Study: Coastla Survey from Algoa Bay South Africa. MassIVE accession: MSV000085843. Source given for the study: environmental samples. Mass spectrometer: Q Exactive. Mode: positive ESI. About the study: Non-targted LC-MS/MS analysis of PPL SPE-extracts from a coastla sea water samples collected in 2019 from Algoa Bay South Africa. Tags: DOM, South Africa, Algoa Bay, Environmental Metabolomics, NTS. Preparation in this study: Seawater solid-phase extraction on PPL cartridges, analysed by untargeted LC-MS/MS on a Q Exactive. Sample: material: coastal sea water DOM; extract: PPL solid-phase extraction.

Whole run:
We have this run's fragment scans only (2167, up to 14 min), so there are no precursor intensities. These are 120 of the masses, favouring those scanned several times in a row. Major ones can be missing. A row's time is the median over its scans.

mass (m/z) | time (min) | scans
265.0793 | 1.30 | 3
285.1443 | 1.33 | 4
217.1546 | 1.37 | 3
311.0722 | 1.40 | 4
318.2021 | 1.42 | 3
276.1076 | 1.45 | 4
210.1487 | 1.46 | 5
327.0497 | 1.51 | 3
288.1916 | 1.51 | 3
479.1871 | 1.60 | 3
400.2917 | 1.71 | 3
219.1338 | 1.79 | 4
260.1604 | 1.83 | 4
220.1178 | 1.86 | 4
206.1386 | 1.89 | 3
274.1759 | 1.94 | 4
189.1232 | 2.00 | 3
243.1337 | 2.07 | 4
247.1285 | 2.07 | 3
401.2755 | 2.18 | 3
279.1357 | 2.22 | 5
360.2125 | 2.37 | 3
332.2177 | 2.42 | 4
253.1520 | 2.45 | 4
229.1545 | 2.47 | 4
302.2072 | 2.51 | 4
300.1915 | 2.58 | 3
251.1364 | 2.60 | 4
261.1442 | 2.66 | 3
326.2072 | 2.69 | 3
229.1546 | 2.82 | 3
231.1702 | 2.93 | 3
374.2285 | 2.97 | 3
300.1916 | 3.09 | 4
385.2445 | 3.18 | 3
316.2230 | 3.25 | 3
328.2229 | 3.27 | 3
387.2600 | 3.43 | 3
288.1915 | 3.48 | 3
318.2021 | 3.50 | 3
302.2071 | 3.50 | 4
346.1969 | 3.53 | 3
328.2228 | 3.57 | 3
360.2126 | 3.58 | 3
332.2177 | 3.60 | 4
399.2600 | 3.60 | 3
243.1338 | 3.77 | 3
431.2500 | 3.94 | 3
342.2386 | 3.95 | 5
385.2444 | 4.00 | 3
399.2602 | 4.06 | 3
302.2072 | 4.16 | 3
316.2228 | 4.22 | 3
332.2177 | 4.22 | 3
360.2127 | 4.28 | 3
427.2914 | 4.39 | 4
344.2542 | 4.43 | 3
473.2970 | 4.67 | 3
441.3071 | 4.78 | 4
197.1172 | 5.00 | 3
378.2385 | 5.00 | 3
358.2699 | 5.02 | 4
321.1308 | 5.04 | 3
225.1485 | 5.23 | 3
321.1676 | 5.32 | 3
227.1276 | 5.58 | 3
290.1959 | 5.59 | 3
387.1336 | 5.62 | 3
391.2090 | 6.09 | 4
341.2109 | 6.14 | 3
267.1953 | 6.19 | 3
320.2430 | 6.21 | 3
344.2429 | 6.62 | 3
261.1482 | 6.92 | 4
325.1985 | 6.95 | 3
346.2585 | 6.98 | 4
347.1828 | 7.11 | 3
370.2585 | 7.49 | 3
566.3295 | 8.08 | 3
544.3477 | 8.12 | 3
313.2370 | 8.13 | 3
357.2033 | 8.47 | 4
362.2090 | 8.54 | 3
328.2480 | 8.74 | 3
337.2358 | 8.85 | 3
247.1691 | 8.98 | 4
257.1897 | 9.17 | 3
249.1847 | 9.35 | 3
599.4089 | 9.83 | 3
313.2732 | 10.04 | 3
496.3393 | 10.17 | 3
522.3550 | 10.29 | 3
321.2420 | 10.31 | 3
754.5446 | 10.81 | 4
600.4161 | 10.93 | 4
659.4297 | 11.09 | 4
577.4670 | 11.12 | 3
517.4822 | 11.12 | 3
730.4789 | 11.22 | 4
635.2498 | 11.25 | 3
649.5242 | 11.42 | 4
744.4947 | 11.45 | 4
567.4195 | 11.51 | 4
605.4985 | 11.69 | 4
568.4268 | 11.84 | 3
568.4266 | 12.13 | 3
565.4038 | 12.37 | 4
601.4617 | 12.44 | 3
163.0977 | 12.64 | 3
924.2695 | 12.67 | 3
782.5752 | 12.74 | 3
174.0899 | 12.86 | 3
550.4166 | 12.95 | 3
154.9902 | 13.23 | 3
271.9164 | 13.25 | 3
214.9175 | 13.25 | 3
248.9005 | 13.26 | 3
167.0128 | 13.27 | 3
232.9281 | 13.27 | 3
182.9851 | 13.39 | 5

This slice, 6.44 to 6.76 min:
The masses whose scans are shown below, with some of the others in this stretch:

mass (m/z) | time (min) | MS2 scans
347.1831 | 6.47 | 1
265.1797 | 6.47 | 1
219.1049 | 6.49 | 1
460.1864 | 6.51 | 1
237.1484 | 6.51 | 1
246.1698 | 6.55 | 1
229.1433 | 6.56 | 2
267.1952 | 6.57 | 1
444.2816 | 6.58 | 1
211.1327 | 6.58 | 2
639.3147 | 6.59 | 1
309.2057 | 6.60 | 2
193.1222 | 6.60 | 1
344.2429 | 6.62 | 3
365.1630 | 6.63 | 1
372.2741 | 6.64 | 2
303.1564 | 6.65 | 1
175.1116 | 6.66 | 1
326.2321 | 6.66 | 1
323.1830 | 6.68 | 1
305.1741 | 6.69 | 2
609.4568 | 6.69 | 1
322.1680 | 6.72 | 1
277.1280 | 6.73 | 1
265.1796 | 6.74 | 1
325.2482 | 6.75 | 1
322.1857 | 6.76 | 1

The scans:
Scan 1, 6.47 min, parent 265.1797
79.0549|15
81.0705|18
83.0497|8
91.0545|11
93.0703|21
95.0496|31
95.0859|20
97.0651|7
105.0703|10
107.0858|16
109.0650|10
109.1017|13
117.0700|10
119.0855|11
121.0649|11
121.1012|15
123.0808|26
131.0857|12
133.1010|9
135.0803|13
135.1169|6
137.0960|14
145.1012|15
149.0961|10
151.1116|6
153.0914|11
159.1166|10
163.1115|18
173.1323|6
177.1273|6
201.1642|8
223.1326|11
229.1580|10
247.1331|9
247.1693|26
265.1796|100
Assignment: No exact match. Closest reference: FA 18:3;O2 ([M+H-H2O]+ 293.2111), shifted by -28.0313 (-C2H4). That gives C16H25O3+. Treat the relationship as a lead only.
Fragment ions: 79.0549 C6H7+ | 81.0705 C6H9+ | 83.0497 C5H7O+ | 91.0545 C7H7+ | 93.0703 C7H9+ | 95.0496 C6H7O+ | 95.0859 C7H11+ | 97.0651 C6H9O+ | 105.0703 C8H9+ | 107.0858 C8H11+ | 109.0650 C7H9O+ | 109.1017 C8H13+ | 117.0700 C9H9+ | 119.0855 C9H11+ | 121.0649 C8H9O+ | 123.0808 C8H11O+ | 131.0857 C10H11+ | 133.1010 C10H13+ | 135.0803 C9H11O+ | 135.1169 C10H15+ | 137.0960 C9H13O+ | 145.1012 C11H13+ | 149.0961 C10H13O+ | 153.0914 C9H13O2+ | 159.1166 C12H15+ | 163.1115 C11H15O+ | 177.1273 C12H17O+ (loss of C4H8O2) | 223.1326 C13H19O3+ (loss of C3H6) | 247.1693 C16H23O2+ (loss of H2O) | 265.1796 precursor

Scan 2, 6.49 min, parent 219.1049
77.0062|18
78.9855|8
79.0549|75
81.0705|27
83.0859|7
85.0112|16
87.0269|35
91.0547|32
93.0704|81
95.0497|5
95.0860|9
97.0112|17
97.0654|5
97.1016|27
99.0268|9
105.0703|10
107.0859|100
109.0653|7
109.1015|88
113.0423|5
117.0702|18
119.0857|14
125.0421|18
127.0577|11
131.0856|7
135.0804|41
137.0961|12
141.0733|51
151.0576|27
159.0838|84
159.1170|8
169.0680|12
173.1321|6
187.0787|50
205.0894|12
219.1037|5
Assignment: Ion C10H19O3S+, likely [M+H]+ of C10H18O3S; structure open.
Ranked candidates for C10H18O3S [M+H]+: 0.07 COC(=O)CCCCCCCC=S=O (in silico) | 0.03 10-oxo-10-sulfanyldecanoic acid, O=C(O)CCCCCCCCC(=O)S | 0.90 something else
Fragment ions: 77.0062 C2H5OS+ | 78.9855 CH3O2S+ | 79.0549 C6H7+ | 81.0705 C6H9+ | 83.0859 C6H11+ | 85.0112 C4H5S+ | 87.0269 C4H7S+ | 91.0547 C7H7+ | 93.0704 C7H9+ | 95.0497 C6H7O+ | 95.0860 C7H11+ | 97.0112 C5H5S+ | 97.0654 C6H9O+ | 97.1016 C7H13+ | 99.0268 C5H7S+ | 105.0703 C8H9+ | 107.0859 C8H11+ | 109.0653 C7H9O+ | 109.1015 C8H13+ | 113.0423 C6H9S+ | 117.0702 C9H9+ | 119.0857 C9H11+ | 125.0421 C7H9S+ | 127.0577 C7H11S+ (loss of C3H8O3) | 131.0856 C10H11+ | 135.0804 C9H11O+ | 137.0961 C9H13O+ | 141.0733 C8H13S+ (loss of C2H6O3) | 151.0576 C9H11S+ | 159.0838 C8H15OS+ (loss of C2H4O2) | 169.0680 C9H13OS+ | 187.0787 C9H15O2S+ (loss of CH4O) | 205.0894 C9H17O3S+ (loss of CH2) | 219.1037 precursor

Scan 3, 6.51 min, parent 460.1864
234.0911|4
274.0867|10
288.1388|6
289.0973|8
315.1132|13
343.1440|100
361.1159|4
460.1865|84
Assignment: Best ion formula, uncertain: C26H26N3O5+.
Ranked candidates for C26H25N3O5 [M+H]+: 0.09 COC(=O)CNC(=O)CNC(=O)c1c2c(nc3ccccc13)C(=Cc1ccc(O)cc1)CCC2 | 0.05 COc1cc(C(Nc2ccc(C#N)cc2)C(=O)NC(C)C(=O)O)ccc1OCc1ccccc1 | 0.04 CCNC(=O)c1cc2c(-c3ccc(C(=O)O)cc3Oc3c(C)cccc3C)cn(C)c(=O)c2[nH]1 | 0.82 something else
Fragment ions: 274.0867 C18H12NO2+ | 288.1388 C20H18NO+ | 289.0973 C18H13N2O2+ | 315.1132 C20H15N2O2+ | 343.1440 C22H19N2O2+ | 460.1865 precursor

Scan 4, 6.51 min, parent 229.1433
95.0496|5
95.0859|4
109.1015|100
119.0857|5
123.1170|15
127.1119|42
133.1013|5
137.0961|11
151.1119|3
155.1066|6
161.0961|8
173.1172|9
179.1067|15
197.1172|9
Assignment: Ion C12H21O4+, likely [M+H]+ of C12H20O4; structure open. Class: Keto acids and derivatives.
Fragment ions: 95.0496 C6H7O+ | 109.1015 C8H13+ | 119.0857 C9H11+ | 123.1170 C9H15+ | 127.1119 C8H15O+ | 133.1013 C10H13+ | 137.0961 C9H13O+ (loss of C3H8O3) | 155.1066 C9H15O2+ (loss of C3H6O2) | 161.0961 C11H13O+ | 173.1172 C9H17O3+ (loss of C3H4O) | 179.1067 C11H15O2+ | 197.1172 C11H17O3+ (loss of CH4O)

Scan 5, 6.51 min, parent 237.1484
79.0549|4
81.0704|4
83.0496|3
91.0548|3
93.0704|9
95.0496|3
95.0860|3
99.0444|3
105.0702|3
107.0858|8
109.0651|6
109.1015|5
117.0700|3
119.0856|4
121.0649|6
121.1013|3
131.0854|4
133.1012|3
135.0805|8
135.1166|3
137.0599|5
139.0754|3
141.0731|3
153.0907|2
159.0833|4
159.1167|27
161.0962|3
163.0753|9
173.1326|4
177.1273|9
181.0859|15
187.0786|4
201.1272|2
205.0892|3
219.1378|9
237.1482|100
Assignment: Ion C14H21O3+, likely [M+H]+ of C14H20O3; structure open.
Fragment ions: 79.0549 C6H7+ | 81.0704 C6H9+ | 83.0496 C5H7O+ | 91.0548 C7H7+ | 93.0704 C7H9+ | 95.0496 C6H7O+ | 95.0860 C7H11+ | 99.0444 C5H7O2+ | 105.0702 C8H9+ | 107.0858 C8H11+ | 109.0651 C7H9O+ | 109.1015 C8H13+ | 117.0700 C9H9+ | 119.0856 C9H11+ | 121.0649 C8H9O+ | 131.0854 C10H11+ | 133.1012 C10H13+ | 135.0805 C9H11O+ | 135.1166 C10H15+ | 137.0599 C8H9O2+ | 139.0754 C8H11O2+ (loss of C6H10O) | 153.0907 C9H13O2+ (loss of C5H8O) | 159.1167 C12H15+ (loss of C2H6O3) | 161.0962 C11H13O+ (loss of C3H8O2) | 163.0753 C10H11O2+ (loss of C4H10O) | 173.1326 C13H17+ (loss of CH2O2 + H2O) | 177.1273 C12H17O+ (loss of C2H4O2) | 181.0859 C10H13O3+ (loss of C4H8) | 201.1272 C14H17O+ (loss of 2 H2O) | 219.1378 C14H19O2+ (loss of H2O) | 237.1482 precursor

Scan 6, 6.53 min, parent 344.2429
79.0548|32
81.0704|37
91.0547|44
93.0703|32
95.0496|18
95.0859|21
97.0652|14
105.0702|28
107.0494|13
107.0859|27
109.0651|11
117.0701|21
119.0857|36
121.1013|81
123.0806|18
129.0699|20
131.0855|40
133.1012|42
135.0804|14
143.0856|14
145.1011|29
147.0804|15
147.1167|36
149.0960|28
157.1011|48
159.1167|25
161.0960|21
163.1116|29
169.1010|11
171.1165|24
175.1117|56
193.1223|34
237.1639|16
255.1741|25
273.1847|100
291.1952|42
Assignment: Ion C18H34NO5+, likely [M+NH4]+ of C18H30O5; structure open.
Fragment ions: 79.0548 C6H7+ | 81.0704 C6H9+ | 91.0547 C7H7+ | 93.0703 C7H9+ | 95.0496 C6H7O+ | 95.0859 C7H11+ | 97.0652 C6H9O+ | 105.0702 C8H9+ | 107.0494 C7H7O+ | 107.0859 C8H11+ | 109.0651 C7H9O+ | 117.0701 C9H9+ | 119.0857 C9H11+ | 123.0806 C8H11O+ | 129.0699 C10H9+ | 131.0855 C10H11+ | 133.1012 C10H13+ | 135.0804 C9H11O+ | 143.0856 C11H11+ | 145.1011 C11H13+ | 147.0804 C10H11O+ | 147.1167 C11H15+ | 149.0960 C10H13O+ | 157.1011 C12H13+ | 159.1167 C12H15+ | 161.0960 C11H13O+ | 163.1116 C11H15O+ | 169.1010 C13H13+ | 171.1165 C13H15+ | 175.1117 C12H15O+ | 255.1741 C18H23O+ | 273.1847 C18H25O2+ | 291.1952 C18H27O3+ (loss of 2 H2O + NH3)

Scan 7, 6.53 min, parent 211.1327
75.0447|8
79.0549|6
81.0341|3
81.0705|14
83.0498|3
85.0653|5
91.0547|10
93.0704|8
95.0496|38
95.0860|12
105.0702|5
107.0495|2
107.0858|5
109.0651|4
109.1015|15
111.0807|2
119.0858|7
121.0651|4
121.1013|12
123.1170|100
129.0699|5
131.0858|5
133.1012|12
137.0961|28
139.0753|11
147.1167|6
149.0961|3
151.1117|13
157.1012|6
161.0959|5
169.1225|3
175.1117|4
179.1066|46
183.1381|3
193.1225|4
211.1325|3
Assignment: Comes out with scan 4, and together they fit one molecule, C12H20O4, as [M+H]+ there and [M+H-H2O]+ here. That would make the ion C12H19O3+.
Fragment ions: 79.0549 C6H7+ | 81.0341 C5H5O+ | 81.0705 C6H9+ | 83.0498 C5H7O+ | 85.0653 C5H9O+ | 91.0547 C7H7+ | 93.0704 C7H9+ | 95.0496 C6H7O+ | 95.0860 C7H11+ | 105.0702 C8H9+ | 107.0858 C8H11+ | 109.0651 C7H9O+ | 109.1015 C8H13+ | 111.0807 C7H11O+ | 119.0858 C9H11+ (loss of C3H8O3) | 123.1170 C9H15+ (loss of C3H4O3) | 131.0858 C10H11+ | 133.1012 C10H13+ (loss of C2H6O3) | 137.0961 C9H13O+ (loss of C3H6O2) | 147.1167 C11H15+ (loss of CH2O2 + H2O) | 149.0961 C10H13O+ (loss of C2H6O2) | 151.1117 C10H15O+ (loss of C2H4O2) | 161.0959 C11H13O+ | 175.1117 C12H15O+ (loss of 2 H2O) | 179.1066 C11H15O2+ (loss of CH4O) | 193.1225 C12H17O2+ (loss of H2O) | 211.1325 precursor

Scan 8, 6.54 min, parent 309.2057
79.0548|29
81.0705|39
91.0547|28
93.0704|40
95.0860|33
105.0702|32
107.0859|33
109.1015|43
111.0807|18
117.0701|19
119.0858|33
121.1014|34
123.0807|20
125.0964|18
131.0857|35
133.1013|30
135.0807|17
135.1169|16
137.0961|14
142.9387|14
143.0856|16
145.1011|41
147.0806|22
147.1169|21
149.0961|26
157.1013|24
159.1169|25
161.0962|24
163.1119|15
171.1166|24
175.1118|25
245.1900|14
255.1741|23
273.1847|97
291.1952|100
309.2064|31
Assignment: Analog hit: FA 18:2;O3 | [M+H-H2O]+ | delta -2.0157 | -H2. That gives C18H29O4+. The scaffold is a hypothesis.
Fragment ions: 79.0548 C6H7+ | 81.0705 C6H9+ | 91.0547 C7H7+ | 93.0704 C7H9+ | 95.0860 C7H11+ | 105.0702 C8H9+ | 107.0859 C8H11+ | 109.1015 C8H13+ | 111.0807 C7H11O+ | 117.0701 C9H9+ | 119.0858 C9H11+ | 123.0807 C8H11O+ | 125.0964 C8H13O+ | 131.0857 C10H11+ | 133.1013 C10H13+ | 135.0807 C9H11O+ | 135.1169 C10H15+ | 137.0961 C9H13O+ | 143.0856 C11H11+ | 145.1011 C11H13+ | 147.0806 C10H11O+ | 147.1169 C11H15+ | 149.0961 C10H13O+ | 157.1013 C12H13+ | 159.1169 C12H15+ | 161.0962 C11H13O+ | 163.1119 C11H15O+ | 175.1118 C12H15O+ | 255.1741 C18H23O+ (loss of 3 H2O) | 273.1847 C18H25O2+ (loss of 2 H2O) | 291.1952 C18H27O3+ (loss of H2O) | 309.2064 precursor

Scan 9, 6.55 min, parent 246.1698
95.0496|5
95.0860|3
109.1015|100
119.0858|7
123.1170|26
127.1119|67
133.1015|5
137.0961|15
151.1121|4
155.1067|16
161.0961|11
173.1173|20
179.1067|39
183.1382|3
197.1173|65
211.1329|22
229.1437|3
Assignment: Comes out with scan 4, and the two masses fit one molecule, C12H20O4, as [M+H]+ there and [M+NH4]+ here. That would make the ion C12H24NO4+.
Fragment ions: 95.0496 C6H7O+ | 109.1015 C8H13+ | 119.0858 C9H11+ | 123.1170 C9H15+ | 127.1119 C8H15O+ | 133.1015 C10H13+ | 137.0961 C9H13O+ | 151.1121 C10H15O+ | 155.1067 C9H15O2+ (loss of C3H9NO2) | 161.0961 C11H13O+ | 173.1173 C9H17O3+ (loss of C3H7NO) | 179.1067 C11H15O2+ | 197.1173 C11H17O3+ | 211.1329 C12H19O3+ (loss of H2O + NH3)

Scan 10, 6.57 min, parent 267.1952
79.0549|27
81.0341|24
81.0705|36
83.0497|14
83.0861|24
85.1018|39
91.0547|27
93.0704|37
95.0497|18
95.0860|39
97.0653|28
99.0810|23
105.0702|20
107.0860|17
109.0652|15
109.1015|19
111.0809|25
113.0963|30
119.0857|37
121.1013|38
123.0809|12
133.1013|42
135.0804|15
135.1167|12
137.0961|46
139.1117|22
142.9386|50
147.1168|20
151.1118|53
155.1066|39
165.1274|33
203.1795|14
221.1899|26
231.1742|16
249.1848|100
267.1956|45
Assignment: Ion C16H27O3+, likely [M+H]+ of C16H26O3; structure open.
Ranked candidates for C16H26O3 [M+H]+: 0.12 9-(5-propylfuran-2-yl)nonanoic acid, CCCc1ccc(CCCCCCCCC(=O)O)o1 | 0.12 5-Butyl-2-furanoctanoic acid, CCCCc1ccc(CCCCCCCC(=O)O)o1 | 0.76 something else
Fragment ions: 79.0549 C6H7+ | 81.0341 C5H5O+ | 81.0705 C6H9+ | 83.0497 C5H7O+ | 83.0861 C6H11+ | 85.1018 C6H13+ | 91.0547 C7H7+ | 93.0704 C7H9+ | 95.0497 C6H7O+ | 95.0860 C7H11+ | 97.0653 C6H9O+ | 99.0810 C6H11O+ | 105.0702 C8H9+ | 107.0860 C8H11+ | 109.0652 C7H9O+ | 109.1015 C8H13+ | 111.0809 C7H11O+ | 113.0963 C7H13O+ | 119.0857 C9H11+ | 123.0809 C8H11O+ | 133.1013 C10H13+ | 135.0804 C9H11O+ | 135.1167 C10H15+ | 137.0961 C9H13O+ | 139.1117 C9H15O+ | 147.1168 C11H15+ | 151.1118 C10H15O+ | 155.1066 C9H15O2+ | 165.1274 C11H17O+ | 203.1795 C15H23+ (loss of CH2O2 + H2O) | 221.1899 C15H25O+ (loss of CH2O2) | 231.1742 C16H23O+ (loss of 2 H2O) | 249.1848 C16H25O2+ (loss of H2O) | 267.1956 precursor

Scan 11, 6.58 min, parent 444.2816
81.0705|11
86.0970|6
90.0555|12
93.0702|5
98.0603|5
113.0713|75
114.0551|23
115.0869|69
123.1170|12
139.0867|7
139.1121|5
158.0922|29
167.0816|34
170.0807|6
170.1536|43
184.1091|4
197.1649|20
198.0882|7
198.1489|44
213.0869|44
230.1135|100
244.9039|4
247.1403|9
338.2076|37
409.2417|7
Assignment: Tentative formulas, best first: C20H38N5O6+ 0.22. Small ions: 167.0816 C8H11N2O2+, 158.0922 C6H12N3O2+, 139.0867 C7H11N2O+, 123.1170 C9H15+, 115.0869 C5H11N2O+, 114.0551 C5H8NO2+, 113.0713 C5H9N2O+, 90.0555 C3H8NO2+, 86.0970 C5H12N+, 81.0705 C6H9+.

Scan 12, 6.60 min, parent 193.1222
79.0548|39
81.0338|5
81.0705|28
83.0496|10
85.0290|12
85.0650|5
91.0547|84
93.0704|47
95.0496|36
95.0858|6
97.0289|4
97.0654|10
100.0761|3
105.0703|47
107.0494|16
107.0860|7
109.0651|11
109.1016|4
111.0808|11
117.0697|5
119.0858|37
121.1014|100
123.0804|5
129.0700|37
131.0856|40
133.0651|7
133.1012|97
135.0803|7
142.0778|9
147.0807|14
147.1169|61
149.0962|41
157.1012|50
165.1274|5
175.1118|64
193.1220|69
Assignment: The ion is C12H17O2+.
Fragment ions: 79.0548 C6H7+ | 81.0338 C5H5O+ | 81.0705 C6H9+ | 83.0496 C5H7O+ | 85.0290 C4H5O2+ | 85.0650 C5H9O+ | 91.0547 C7H7+ | 93.0704 C7H9+ | 95.0496 C6H7O+ (loss of C6H10O) | 95.0858 C7H11+ (loss of C5H6O2) | 97.0654 C6H9O+ (loss of C6H8O) | 105.0703 C8H9+ (loss of C4H8O2) | 107.0494 C7H7O+ (loss of C5H10O) | 107.0860 C8H11+ (loss of C4H6O2) | 109.0651 C7H9O+ (loss of C5H8O) | 111.0808 C7H11O+ (loss of C5H6O) | 117.0697 C9H9+ (loss of C3H8O2) | 119.0858 C9H11+ (loss of C3H6O2) | 123.0804 C8H11O+ (loss of C4H6O) | 129.0700 C10H9+ | 131.0856 C10H11+ (loss of C2H6O2) | 133.0651 C9H9O+ (loss of C3H8O) | 133.1012 C10H13+ (loss of C2H4O2) | 135.0803 C9H11O+ (loss of C3H6O) | 147.0807 C10H11O+ (loss of C2H6O) | 147.1169 C11H15+ (loss of CH2O2) | 149.0962 C10H13O+ (loss of C2H4O) | 157.1012 C12H13+ (loss of 2 H2O) | 165.1274 C11H17O+ (loss of CO) | 175.1118 C12H15O+ (loss of H2O) | 193.1220 precursor

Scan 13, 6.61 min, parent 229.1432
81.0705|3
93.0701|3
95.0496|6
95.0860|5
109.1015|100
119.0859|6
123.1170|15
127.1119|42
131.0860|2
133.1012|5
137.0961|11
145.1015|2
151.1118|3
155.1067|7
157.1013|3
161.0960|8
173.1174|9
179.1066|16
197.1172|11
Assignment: Ion C12H21O4+, likely [M+H]+ of C12H20O4; structure open. Class: Keto acids and derivatives.
Fragment ions: 95.0496 C6H7O+ | 95.0860 C7H11+ | 109.1015 C8H13+ | 119.0859 C9H11+ | 123.1170 C9H15+ | 127.1119 C8H15O+ | 133.1012 C10H13+ | 137.0961 C9H13O+ (loss of C3H8O3) | 155.1067 C9H15O2+ (loss of C3H6O2) | 161.0960 C11H13O+ | 173.1174 C9H17O3+ (loss of C3H4O) | 179.1066 C11H15O2+ | 197.1172 C11H17O3+ (loss of CH4O)

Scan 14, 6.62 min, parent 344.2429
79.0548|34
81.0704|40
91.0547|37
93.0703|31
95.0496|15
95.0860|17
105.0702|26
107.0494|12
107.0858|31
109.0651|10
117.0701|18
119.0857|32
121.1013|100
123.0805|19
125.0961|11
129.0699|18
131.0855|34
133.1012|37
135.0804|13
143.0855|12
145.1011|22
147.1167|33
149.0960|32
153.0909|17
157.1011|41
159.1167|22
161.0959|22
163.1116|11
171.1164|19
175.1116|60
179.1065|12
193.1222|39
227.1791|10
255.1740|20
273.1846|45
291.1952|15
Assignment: Ion C18H34NO5+, likely [M+NH4]+ of C18H30O5; structure open.
Fragment ions: 79.0548 C6H7+ | 81.0704 C6H9+ | 91.0547 C7H7+ | 93.0703 C7H9+ | 95.0496 C6H7O+ | 95.0860 C7H11+ | 105.0702 C8H9+ | 107.0494 C7H7O+ | 107.0858 C8H11+ | 109.0651 C7H9O+ | 117.0701 C9H9+ | 119.0857 C9H11+ | 123.0805 C8H11O+ | 125.0961 C8H13O+ | 129.0699 C10H9+ | 131.0855 C10H11+ | 133.1012 C10H13+ | 135.0804 C9H11O+ | 143.0855 C11H11+ | 145.1011 C11H13+ | 147.1167 C11H15+ | 149.0960 C10H13O+ | 153.0909 C9H13O2+ | 157.1011 C12H13+ | 159.1167 C12H15+ | 161.0959 C11H13O+ | 163.1116 C11H15O+ | 171.1164 C13H15+ | 175.1116 C12H15O+ | 179.1065 C11H15O2+ | 227.1791 C17H23+ | 255.1740 C18H23O+ | 273.1846 C18H25O2+ | 291.1952 C18H27O3+ (loss of 2 H2O + NH3)

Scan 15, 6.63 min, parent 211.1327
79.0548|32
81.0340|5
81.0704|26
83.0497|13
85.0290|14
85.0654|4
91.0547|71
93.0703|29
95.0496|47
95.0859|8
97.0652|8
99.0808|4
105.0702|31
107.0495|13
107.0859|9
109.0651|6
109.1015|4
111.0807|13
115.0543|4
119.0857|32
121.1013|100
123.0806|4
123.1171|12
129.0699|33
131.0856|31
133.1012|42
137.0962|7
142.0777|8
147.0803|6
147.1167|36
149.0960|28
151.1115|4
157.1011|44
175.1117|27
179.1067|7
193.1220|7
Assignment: Elutes with scan 4, and the two masses fit one molecule, C12H20O4, as [M+H]+ there and [M+H-H2O]+ here. So this ion is probably C12H19O3+.
Fragment ions: 79.0548 C6H7+ | 81.0704 C6H9+ | 83.0497 C5H7O+ | 85.0654 C5H9O+ | 91.0547 C7H7+ | 93.0703 C7H9+ | 95.0496 C6H7O+ | 97.0652 C6H9O+ | 105.0702 C8H9+ | 107.0495 C7H7O+ | 107.0859 C8H11+ | 109.0651 C7H9O+ | 115.0543 C9H7+ | 119.0857 C9H11+ (loss of C3H8O3) | 123.0806 C8H11O+ (loss of C4H8O2) | 129.0699 C10H9+ | 131.0856 C10H11+ | 133.1012 C10H13+ (loss of C2H6O3) | 137.0962 C9H13O+ (loss of C3H6O2) | 147.0803 C10H11O+ | 147.1167 C11H15+ (loss of CH2O2 + H2O) | 149.0960 C10H13O+ (loss of C2H6O2) | 151.1115 C10H15O+ (loss of C2H4O2) | 157.1011 C12H13+ (loss of 3 H2O) | 175.1117 C12H15O+ (loss of 2 H2O) | 193.1220 C12H17O2+ (loss of H2O)

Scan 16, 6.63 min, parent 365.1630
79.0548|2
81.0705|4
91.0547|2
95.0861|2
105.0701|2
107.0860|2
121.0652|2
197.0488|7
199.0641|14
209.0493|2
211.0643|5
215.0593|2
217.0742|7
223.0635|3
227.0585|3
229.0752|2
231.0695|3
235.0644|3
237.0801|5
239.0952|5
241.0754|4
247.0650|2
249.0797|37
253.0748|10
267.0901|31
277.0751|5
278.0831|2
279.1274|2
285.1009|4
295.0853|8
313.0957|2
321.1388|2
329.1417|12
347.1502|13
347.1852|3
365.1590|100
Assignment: Tentative formulas, best first: C16H29O7S+ 0.09. Mass differences fit 2 H2O to 329.1417. Small ions: 95.0861 C7H11+, 91.0547 C7H7+, 81.0705 C6H9+.

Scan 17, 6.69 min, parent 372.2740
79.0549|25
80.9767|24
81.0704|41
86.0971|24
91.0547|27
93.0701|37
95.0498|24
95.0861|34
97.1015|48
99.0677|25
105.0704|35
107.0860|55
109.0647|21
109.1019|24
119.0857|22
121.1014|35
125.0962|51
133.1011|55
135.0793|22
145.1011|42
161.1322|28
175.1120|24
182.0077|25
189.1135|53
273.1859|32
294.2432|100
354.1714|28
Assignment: The ion is C20H38NO5+.
Fragment ions: 79.0549 C6H7+ | 81.0704 C6H9+ | 91.0547 C7H7+ | 93.0701 C7H9+ | 95.0498 C6H7O+ | 95.0861 C7H11+ | 97.1015 C7H13+ | 105.0704 C8H9+ | 107.0860 C8H11+ | 109.0647 C7H9O+ | 109.1019 C8H13+ | 119.0857 C9H11+ | 125.0962 C8H13O+ | 133.1011 C10H13+ | 145.1011 C11H13+ | 161.1322 C12H17+ | 175.1120 C12H15O+ | 273.1859 C18H25O2+ | 294.2432 C18H32NO2+ (loss of C2H6O3)

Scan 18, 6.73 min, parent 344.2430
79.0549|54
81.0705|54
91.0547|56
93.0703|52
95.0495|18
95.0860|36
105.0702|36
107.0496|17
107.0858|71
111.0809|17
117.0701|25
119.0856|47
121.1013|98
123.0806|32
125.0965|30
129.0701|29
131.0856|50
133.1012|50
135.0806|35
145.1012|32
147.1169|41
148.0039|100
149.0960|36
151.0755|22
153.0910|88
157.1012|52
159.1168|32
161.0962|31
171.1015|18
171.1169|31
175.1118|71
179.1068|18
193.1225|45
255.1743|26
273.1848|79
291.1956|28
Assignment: Ion C18H34NO5+, likely [M+NH4]+ of C18H30O5; structure open.
Fragment ions: 79.0549 C6H7+ | 81.0705 C6H9+ | 91.0547 C7H7+ | 93.0703 C7H9+ | 95.0495 C6H7O+ | 95.0860 C7H11+ | 105.0702 C8H9+ | 107.0496 C7H7O+ | 107.0858 C8H11+ | 111.0809 C7H11O+ | 117.0701 C9H9+ | 119.0856 C9H11+ | 123.0806 C8H11O+ | 125.0965 C8H13O+ | 129.0701 C10H9+ | 131.0856 C10H11+ | 133.1012 C10H13+ | 135.0806 C9H11O+ | 145.1012 C11H13+ | 147.1169 C11H15+ | 149.0960 C10H13O+ | 151.0755 C9H11O2+ | 153.0910 C9H13O2+ | 157.1012 C12H13+ | 159.1168 C12H15+ | 161.0962 C11H13O+ | 171.1015 C9H15O3+ | 171.1169 C13H15+ | 175.1118 C12H15O+ | 179.1068 C11H15O2+ | 255.1743 C18H23O+ | 273.1848 C18H25O2+ | 291.1956 C18H27O3+ (loss of 2 H2O + NH3)

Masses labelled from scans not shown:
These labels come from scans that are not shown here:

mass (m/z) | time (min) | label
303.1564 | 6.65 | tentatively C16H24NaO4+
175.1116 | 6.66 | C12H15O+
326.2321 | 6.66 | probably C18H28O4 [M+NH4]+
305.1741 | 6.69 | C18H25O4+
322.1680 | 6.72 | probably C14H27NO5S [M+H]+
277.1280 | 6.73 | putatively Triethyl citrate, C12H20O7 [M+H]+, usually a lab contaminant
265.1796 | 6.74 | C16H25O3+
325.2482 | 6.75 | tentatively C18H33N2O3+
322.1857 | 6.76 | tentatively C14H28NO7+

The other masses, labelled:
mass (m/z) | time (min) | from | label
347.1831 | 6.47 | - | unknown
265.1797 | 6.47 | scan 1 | C16H25O3+
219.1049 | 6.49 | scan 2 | probably C10H18O3S [M+H]+
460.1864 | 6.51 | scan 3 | tentatively C26H26N3O5+
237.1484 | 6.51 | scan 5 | probably C14H20O3 [M+H]+
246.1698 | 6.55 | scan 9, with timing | probably [M+NH4]+ of the molecule that gives 229.1433 (C12H20O4)
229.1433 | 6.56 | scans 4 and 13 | probably C12H20O4 [M+H]+
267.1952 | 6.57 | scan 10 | probably C16H26O3 [M+H]+
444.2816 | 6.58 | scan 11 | unknown
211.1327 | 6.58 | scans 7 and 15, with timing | probably [M+H-H2O]+ of the molecule that gives 229.1433 (C12H20O4)
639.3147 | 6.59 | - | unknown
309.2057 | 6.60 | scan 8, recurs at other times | C18H29O4+ (perhaps background, or a peak's tail)
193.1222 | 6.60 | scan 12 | C12H17O2+
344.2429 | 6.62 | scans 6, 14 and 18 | probably C18H30O5 [M+NH4]+
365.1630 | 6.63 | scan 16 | unknown
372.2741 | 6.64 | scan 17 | C20H38NO5+
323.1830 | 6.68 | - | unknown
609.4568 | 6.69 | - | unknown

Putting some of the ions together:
- At 6.56 min, 3 masses probably come from one molecule, C12H20O4: 229.1433 [M+H]+, 246.1698 [M+NH4]+ and 211.1327 [M+H-H2O]+.